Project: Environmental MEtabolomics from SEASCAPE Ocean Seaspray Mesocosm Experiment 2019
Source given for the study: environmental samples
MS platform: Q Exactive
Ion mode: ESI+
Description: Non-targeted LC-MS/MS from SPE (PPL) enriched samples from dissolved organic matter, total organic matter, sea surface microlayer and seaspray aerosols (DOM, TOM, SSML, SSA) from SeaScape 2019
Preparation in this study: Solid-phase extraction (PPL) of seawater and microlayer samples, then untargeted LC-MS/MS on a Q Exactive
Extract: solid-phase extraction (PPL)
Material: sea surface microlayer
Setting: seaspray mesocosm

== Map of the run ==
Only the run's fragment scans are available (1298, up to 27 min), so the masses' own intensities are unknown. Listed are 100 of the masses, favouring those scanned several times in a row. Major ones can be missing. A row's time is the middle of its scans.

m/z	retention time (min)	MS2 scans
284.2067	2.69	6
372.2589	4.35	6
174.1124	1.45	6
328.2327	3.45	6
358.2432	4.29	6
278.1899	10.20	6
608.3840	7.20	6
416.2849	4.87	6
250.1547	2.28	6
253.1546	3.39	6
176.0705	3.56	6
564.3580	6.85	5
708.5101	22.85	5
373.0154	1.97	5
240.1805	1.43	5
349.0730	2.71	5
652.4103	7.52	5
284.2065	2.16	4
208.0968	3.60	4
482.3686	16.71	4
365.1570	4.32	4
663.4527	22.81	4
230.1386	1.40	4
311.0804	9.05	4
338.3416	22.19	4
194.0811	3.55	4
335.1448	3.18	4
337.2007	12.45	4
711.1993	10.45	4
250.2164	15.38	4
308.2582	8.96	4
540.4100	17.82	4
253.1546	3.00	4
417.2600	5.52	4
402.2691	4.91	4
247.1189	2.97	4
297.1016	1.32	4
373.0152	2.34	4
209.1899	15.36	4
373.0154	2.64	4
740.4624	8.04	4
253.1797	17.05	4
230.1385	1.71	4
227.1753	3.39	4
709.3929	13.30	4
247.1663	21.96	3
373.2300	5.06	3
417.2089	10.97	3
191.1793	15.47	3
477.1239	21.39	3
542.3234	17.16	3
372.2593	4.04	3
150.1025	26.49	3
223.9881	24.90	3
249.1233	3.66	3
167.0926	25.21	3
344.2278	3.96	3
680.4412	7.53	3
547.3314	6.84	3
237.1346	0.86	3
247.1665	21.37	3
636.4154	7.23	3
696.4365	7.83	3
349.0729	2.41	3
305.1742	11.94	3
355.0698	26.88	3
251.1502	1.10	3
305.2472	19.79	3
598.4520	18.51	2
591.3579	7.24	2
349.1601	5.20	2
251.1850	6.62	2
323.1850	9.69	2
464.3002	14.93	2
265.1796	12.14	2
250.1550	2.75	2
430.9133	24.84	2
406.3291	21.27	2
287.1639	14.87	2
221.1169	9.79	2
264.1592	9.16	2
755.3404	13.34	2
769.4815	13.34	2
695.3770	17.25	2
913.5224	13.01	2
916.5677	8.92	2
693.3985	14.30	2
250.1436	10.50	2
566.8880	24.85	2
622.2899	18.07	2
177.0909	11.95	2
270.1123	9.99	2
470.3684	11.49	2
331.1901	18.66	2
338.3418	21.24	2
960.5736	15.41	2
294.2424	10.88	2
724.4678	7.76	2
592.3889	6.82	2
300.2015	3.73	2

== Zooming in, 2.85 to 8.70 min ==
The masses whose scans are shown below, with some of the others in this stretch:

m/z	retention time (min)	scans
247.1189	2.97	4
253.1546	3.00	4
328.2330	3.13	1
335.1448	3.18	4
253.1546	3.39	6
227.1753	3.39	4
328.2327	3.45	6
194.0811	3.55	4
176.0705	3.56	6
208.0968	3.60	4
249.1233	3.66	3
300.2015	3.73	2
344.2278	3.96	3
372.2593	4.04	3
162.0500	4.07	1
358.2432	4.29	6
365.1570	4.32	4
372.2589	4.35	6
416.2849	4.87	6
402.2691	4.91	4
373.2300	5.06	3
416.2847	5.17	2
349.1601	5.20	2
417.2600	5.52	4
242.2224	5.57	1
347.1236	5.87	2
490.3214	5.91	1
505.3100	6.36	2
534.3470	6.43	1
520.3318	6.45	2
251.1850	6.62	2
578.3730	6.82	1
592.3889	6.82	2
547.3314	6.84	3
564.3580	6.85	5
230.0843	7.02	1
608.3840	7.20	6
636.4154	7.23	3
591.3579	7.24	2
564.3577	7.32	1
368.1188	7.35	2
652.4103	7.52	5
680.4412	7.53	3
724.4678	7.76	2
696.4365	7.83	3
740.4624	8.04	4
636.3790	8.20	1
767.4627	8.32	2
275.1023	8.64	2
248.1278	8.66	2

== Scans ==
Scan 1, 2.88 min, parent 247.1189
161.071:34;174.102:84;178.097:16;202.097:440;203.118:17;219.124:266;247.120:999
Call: Fragment formulas: 219.124 C11H15N4O+, 202.097 C11H12N3O+, 174.102 C10H12N3+, 161.071 C9H9N2O+. Ion formula C12H15N4O2+; adduct and structure open. (p = 0.99)

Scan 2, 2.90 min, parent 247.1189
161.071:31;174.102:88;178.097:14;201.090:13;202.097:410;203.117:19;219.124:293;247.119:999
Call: Assigned ions: 219.124 C11H15N4O+, 202.097 C11H12N3O+, 174.102 C10H12N3+, 161.071 C9H9N2O+. Ion formula C12H15N4O2+; adduct and structure open. (p = 0.99)

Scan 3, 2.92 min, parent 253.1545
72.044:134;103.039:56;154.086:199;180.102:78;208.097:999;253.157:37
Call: Fragment formulas: 208.097 C11H14NO3+, 154.086 C8H12NO2+. Ion C13H21N2O3+, likely [M+H]+ of C13H20N2O3; structure open. (p = 0.76).
Candidates for C13H20N2O3 [M+H]+, with the chance of each:
  COc1ccc(OC(=O)N(C)C)c(CN(C)C)c1: 0.06
  COc1ccc(CN(C)C)c(OC(=O)N(C)C)c1: 0.04
  other: 0.90

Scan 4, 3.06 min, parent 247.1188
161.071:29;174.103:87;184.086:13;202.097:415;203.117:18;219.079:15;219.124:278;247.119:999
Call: Fragments: 219.124 C11H15N4O+, 202.097 C11H12N3O+, 174.103 C10H12N3+, 161.071 C9H9N2O+. Ion C12H15N4O2+, likely [M+H]+ of C12H14N4O2; structure open. (p = 0.76)

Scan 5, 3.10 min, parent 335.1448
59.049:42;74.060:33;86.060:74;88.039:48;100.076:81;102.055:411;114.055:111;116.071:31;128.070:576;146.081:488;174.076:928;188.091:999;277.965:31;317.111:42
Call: Peaks explained: 188.091 C8H14NO4+, 174.076 C7H12NO4+. Ion C13H23N2O8+, likely [M+H]+ of C13H22N2O8; structure open. (p = 0.99). Class: Carboxylic acids and derivatives.
Candidates for C13H22N2O8 [M+H]+, with the chance of each:
  COC(=O)CN(CCN(CC(=O)OC)CC(=O)OC)CC(=O)O: 0.31
  other: 0.69

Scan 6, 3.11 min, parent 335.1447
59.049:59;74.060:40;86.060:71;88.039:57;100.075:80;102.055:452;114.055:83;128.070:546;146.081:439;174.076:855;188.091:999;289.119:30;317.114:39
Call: Assigned ions: 188.091 C8H14NO4+, 174.076 C7H12NO4+, 146.081 C6H12NO3+, 128.070 C6H10NO2+, 114.055 C5H8NO2+, 102.055 C4H8NO2+. Ion C13H23N2O8+, likely [M+H]+ of C13H22N2O8; structure open. (p = 0.99). Class: Carboxylic acids and derivatives.
Candidates for C13H22N2O8 [M+H]+, with the chance of each:
  COC(=O)CN(CCN(CC(=O)OC)CC(=O)OC)CC(=O)O: 0.31
  other: 0.69

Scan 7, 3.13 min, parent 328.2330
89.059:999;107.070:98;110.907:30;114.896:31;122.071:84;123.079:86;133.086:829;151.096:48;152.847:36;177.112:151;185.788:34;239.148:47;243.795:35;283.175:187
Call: Ion C14H34NO7+, likely [M+NH4]+ of C14H30O7; structure open. (p = 0.93). Class: Organooxygen compounds.
Candidates for C14H30O7 [M+NH4]+, with the chance of each:
  CCOCCOCCOCCOCCOCCOCCO: 0.48
  CCC(O)COCCOCCOCCOCCOCCO: 0.03
  other: 0.49

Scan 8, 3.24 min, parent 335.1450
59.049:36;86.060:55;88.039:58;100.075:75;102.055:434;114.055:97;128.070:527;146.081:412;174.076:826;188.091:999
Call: Fragment formulas: 188.091 C8H14NO4+, 174.076 C7H12NO4+. Ion C13H23N2O8+, likely [M+H]+ of C13H22N2O8; structure open. (p = 0.99).
Candidates for C13H22N2O8 [M+H]+, with the chance of each:
  COC(=O)CN(CCN(CC(=O)OC)CC(=O)OC)CC(=O)O: 0.31
  other: 0.69

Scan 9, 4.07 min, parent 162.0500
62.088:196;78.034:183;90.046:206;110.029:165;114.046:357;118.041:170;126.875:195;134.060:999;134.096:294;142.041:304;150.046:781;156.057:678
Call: Losses from the precursor: CH4S to 114.046. No formula scored well. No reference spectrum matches.

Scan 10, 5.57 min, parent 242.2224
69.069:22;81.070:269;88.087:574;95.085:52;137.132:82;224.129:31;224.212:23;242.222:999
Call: Fragments: 137.132 C10H17+, 88.087 C3H10N3+, 81.070 C6H9+. Tentative composition C13H28N3O+. (p = 0.78)

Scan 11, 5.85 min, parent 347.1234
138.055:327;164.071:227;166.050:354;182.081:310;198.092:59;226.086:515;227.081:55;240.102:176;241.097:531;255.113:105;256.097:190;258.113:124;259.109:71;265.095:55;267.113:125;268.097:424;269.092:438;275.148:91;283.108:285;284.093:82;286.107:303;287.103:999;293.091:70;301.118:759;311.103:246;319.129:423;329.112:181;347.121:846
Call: Assigned ions: 301.118 C16H17N2O4+, 287.103 C15H15N2O4+, 269.092 C15H13N2O3+, 268.097 C16H14NO3+, 241.097 C14H13N2O2+, 226.086 C14H12NO2+. Ion C17H19N2O6+, likely [M+H]+ of C17H18N2O6; structure open. (p = 0.81)

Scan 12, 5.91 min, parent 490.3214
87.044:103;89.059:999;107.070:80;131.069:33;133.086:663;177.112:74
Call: Assigned product ions: 133.086 C6H13O3+, 89.059 C4H9O2+. Ion C21H48NO11+, likely [M+NH4]+ of C21H44O11; structure open. (p = 0.99) Class: Organooxygen compounds.

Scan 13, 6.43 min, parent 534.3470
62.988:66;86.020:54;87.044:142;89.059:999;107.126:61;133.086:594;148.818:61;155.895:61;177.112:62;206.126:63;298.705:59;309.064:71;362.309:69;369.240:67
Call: Ion C23H52NO12+, likely [M+NH4]+ of C23H48O12; structure open. This scan alone may not settle the call. (p = 0.71)

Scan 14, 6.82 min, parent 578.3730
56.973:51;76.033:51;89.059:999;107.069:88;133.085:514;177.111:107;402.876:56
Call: Peaks explained: 177.111 C8H17O4+, 133.085 C6H13O3+, 107.069 C4H11O3+, 89.059 C4H9O2+. Ion C25H56NO13+, likely [M+NH4]+ of C25H52O13; structure open. (p = 0.98). Class: Organooxygen compounds.
Candidates for C25H52O13 [M+NH4]+, with the chance of each:
  COCCOCCOCCOCCOCCOCCOCCOCCOCCOCCOCCOCCO: 0.24
  OCCOCCOCCOCCOCCOCCCOCCOCCOCCOCCOCCOCCO (in silico): 0.06
  other: 0.70

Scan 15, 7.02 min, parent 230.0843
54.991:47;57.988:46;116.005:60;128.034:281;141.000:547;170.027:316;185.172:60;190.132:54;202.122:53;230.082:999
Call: Formula candidates: C10H16NO3S+ 0.75. Top candidate: [M+H]+ of C10H15NO3S. Assuming C10H16NO3S+: assigned ions: 170.027 C7H8NO2S+, 141.000 C6H5O2S+, 128.034 C5H6NO3+. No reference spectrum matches.

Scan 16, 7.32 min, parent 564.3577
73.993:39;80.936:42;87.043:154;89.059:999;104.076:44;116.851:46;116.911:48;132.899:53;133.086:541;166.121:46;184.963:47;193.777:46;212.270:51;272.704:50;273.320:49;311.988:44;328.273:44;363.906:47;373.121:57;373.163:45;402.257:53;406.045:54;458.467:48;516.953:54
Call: Tentative composition C24H54NO13+. Another ion of the same compound would help confirm this. (p = 0.59)

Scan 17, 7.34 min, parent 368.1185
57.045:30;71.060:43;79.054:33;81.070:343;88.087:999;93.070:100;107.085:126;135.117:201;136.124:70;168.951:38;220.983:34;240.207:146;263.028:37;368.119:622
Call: Formula candidates: C17H23ClN3O2S+ 0.51. Top candidate: [M+H]+ of C17H22ClN3O2S. Assuming C17H23ClN3O2S+: assigned ions: 88.087 C3H10N3+, 81.070 C6H9+. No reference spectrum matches.

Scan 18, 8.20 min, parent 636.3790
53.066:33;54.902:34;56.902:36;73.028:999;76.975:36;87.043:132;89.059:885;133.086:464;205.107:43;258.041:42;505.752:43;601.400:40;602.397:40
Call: Assigned product ions: 133.086 C6H13O3+, 89.059 C4H9O2+, 87.043 C4H7O2+, 73.028 C3H5O2+. Ion C27H58NO15+, likely [M+NH4]+ of C27H54O15; structure open. (p = 0.97).
Candidates for C27H54O15 [M+NH4]+, with the chance of each:
  O=C(O)CCOCCOCCOCCOCCOCCOCCOCCOCCOCCOCCOCCOCCO: 0.16
  O=COCCOCCOCCOCCOCCOCCOCCOCCOCCOCCOCCOCCOCCO (in silico): 0.11
  COC(=O)COCCOCCOCCOCCOCCOCCOCCOCCOCCOCCOCCOCCO: 0.07
  other: 0.66

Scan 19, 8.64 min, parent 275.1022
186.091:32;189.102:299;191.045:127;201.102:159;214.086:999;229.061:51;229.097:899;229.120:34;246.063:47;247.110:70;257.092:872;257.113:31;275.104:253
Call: Peaks explained: 257.092 C14H13N2O3+, 229.097 C13H13N2O2+, 214.086 C13H12NO2+. Ion C14H15N2O4+, likely [M+H]+ of C14H14N2O4; structure open. (p = 0.76)

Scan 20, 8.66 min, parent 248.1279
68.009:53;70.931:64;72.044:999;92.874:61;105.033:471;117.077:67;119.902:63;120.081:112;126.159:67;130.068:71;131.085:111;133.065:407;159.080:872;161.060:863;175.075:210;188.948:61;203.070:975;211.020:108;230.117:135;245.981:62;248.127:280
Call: Fragments: 203.070 C12H11O3+, 159.080 C11H11O+, 72.044 C3H6NO+. Ion C14H18NO3+, likely [M+H]+ of C14H17NO3; structure open. (p = 0.77)

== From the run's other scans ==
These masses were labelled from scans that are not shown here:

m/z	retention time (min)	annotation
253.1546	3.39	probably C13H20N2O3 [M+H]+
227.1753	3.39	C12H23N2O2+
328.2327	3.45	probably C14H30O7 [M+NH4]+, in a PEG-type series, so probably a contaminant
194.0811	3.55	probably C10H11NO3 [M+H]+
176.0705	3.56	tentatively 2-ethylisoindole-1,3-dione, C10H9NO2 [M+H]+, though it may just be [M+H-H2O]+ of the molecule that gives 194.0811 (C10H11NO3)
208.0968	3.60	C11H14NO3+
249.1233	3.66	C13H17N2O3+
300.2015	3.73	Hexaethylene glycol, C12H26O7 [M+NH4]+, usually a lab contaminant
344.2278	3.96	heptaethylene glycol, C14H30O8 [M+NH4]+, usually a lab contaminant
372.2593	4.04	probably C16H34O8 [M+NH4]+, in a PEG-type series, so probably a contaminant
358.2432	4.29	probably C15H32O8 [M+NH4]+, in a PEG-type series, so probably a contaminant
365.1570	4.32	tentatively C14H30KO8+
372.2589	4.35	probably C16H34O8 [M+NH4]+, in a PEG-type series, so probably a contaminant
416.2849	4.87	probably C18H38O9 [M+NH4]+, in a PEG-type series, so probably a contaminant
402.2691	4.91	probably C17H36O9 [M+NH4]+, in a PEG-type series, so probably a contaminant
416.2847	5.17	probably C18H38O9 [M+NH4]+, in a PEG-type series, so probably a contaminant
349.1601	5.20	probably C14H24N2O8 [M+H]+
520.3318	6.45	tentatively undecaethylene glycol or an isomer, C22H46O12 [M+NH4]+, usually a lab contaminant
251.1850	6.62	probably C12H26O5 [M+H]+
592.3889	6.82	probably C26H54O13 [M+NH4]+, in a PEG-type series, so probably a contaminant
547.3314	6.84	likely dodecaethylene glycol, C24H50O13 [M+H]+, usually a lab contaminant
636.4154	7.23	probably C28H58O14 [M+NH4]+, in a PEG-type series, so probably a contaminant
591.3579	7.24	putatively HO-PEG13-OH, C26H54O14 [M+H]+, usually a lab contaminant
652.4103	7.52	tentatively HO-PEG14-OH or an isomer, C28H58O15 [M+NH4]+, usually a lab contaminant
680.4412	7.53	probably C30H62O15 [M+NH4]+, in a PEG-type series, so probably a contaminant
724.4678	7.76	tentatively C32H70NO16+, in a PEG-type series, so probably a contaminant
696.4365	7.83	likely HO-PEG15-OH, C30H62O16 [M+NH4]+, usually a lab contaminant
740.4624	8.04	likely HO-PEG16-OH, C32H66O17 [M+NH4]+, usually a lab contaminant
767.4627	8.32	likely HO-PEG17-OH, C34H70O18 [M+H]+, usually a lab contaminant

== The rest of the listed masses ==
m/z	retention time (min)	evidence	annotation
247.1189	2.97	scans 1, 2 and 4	probably C12H14N4O2 [M+H]+
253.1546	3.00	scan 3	probably C13H20N2O3 [M+H]+
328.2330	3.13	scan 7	probably C14H30O7 [M+NH4]+, in a PEG-type series, so probably a contaminant
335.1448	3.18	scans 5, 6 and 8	probably C13H22N2O8 [M+H]+
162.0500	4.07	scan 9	not assigned
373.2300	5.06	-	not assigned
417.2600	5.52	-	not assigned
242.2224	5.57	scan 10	tentatively C13H28N3O+
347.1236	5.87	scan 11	probably C17H18N2O6 [M+H]+
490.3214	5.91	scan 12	probably C21H44O11 [M+NH4]+, in a PEG-type series, so probably a contaminant
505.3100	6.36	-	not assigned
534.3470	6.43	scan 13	probably C23H48O12 [M+NH4]+, in a PEG-type series, so probably a contaminant
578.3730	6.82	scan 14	probably C25H52O13 [M+NH4]+, in a PEG-type series, so probably a contaminant
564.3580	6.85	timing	probably [M+NH4]+ of the molecule that gives 547.3314 (likely dodecaethylene glycol), usually a lab contaminant
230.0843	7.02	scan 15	not assigned
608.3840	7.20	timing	probably [M+NH4]+ of the molecule that gives 591.3579 (putatively HO-PEG13-OH), usually a lab contaminant
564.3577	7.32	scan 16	tentatively C24H54NO13+, in a PEG-type series, so probably a contaminant
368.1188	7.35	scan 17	not assigned
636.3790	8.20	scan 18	probably C27H54O15 [M+NH4]+, in a PEG-type series, so probably a contaminant
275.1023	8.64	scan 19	probably C14H14N2O4 [M+H]+
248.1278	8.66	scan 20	probably C14H17NO3 [M+H]+

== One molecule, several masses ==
- At 6.84 min, 2 masses probably come from one molecule, likely dodecaethylene glycol (C24H50O13), usually a lab contaminant: 547.3314 [M+H]+ and 564.3580 [M+NH4]+.
- At 7.24 min, 2 masses probably come from one molecule, putatively HO-PEG13-OH (C26H54O14), usually a lab contaminant: 591.3579 [M+H]+ and 608.3840 [M+NH4]+.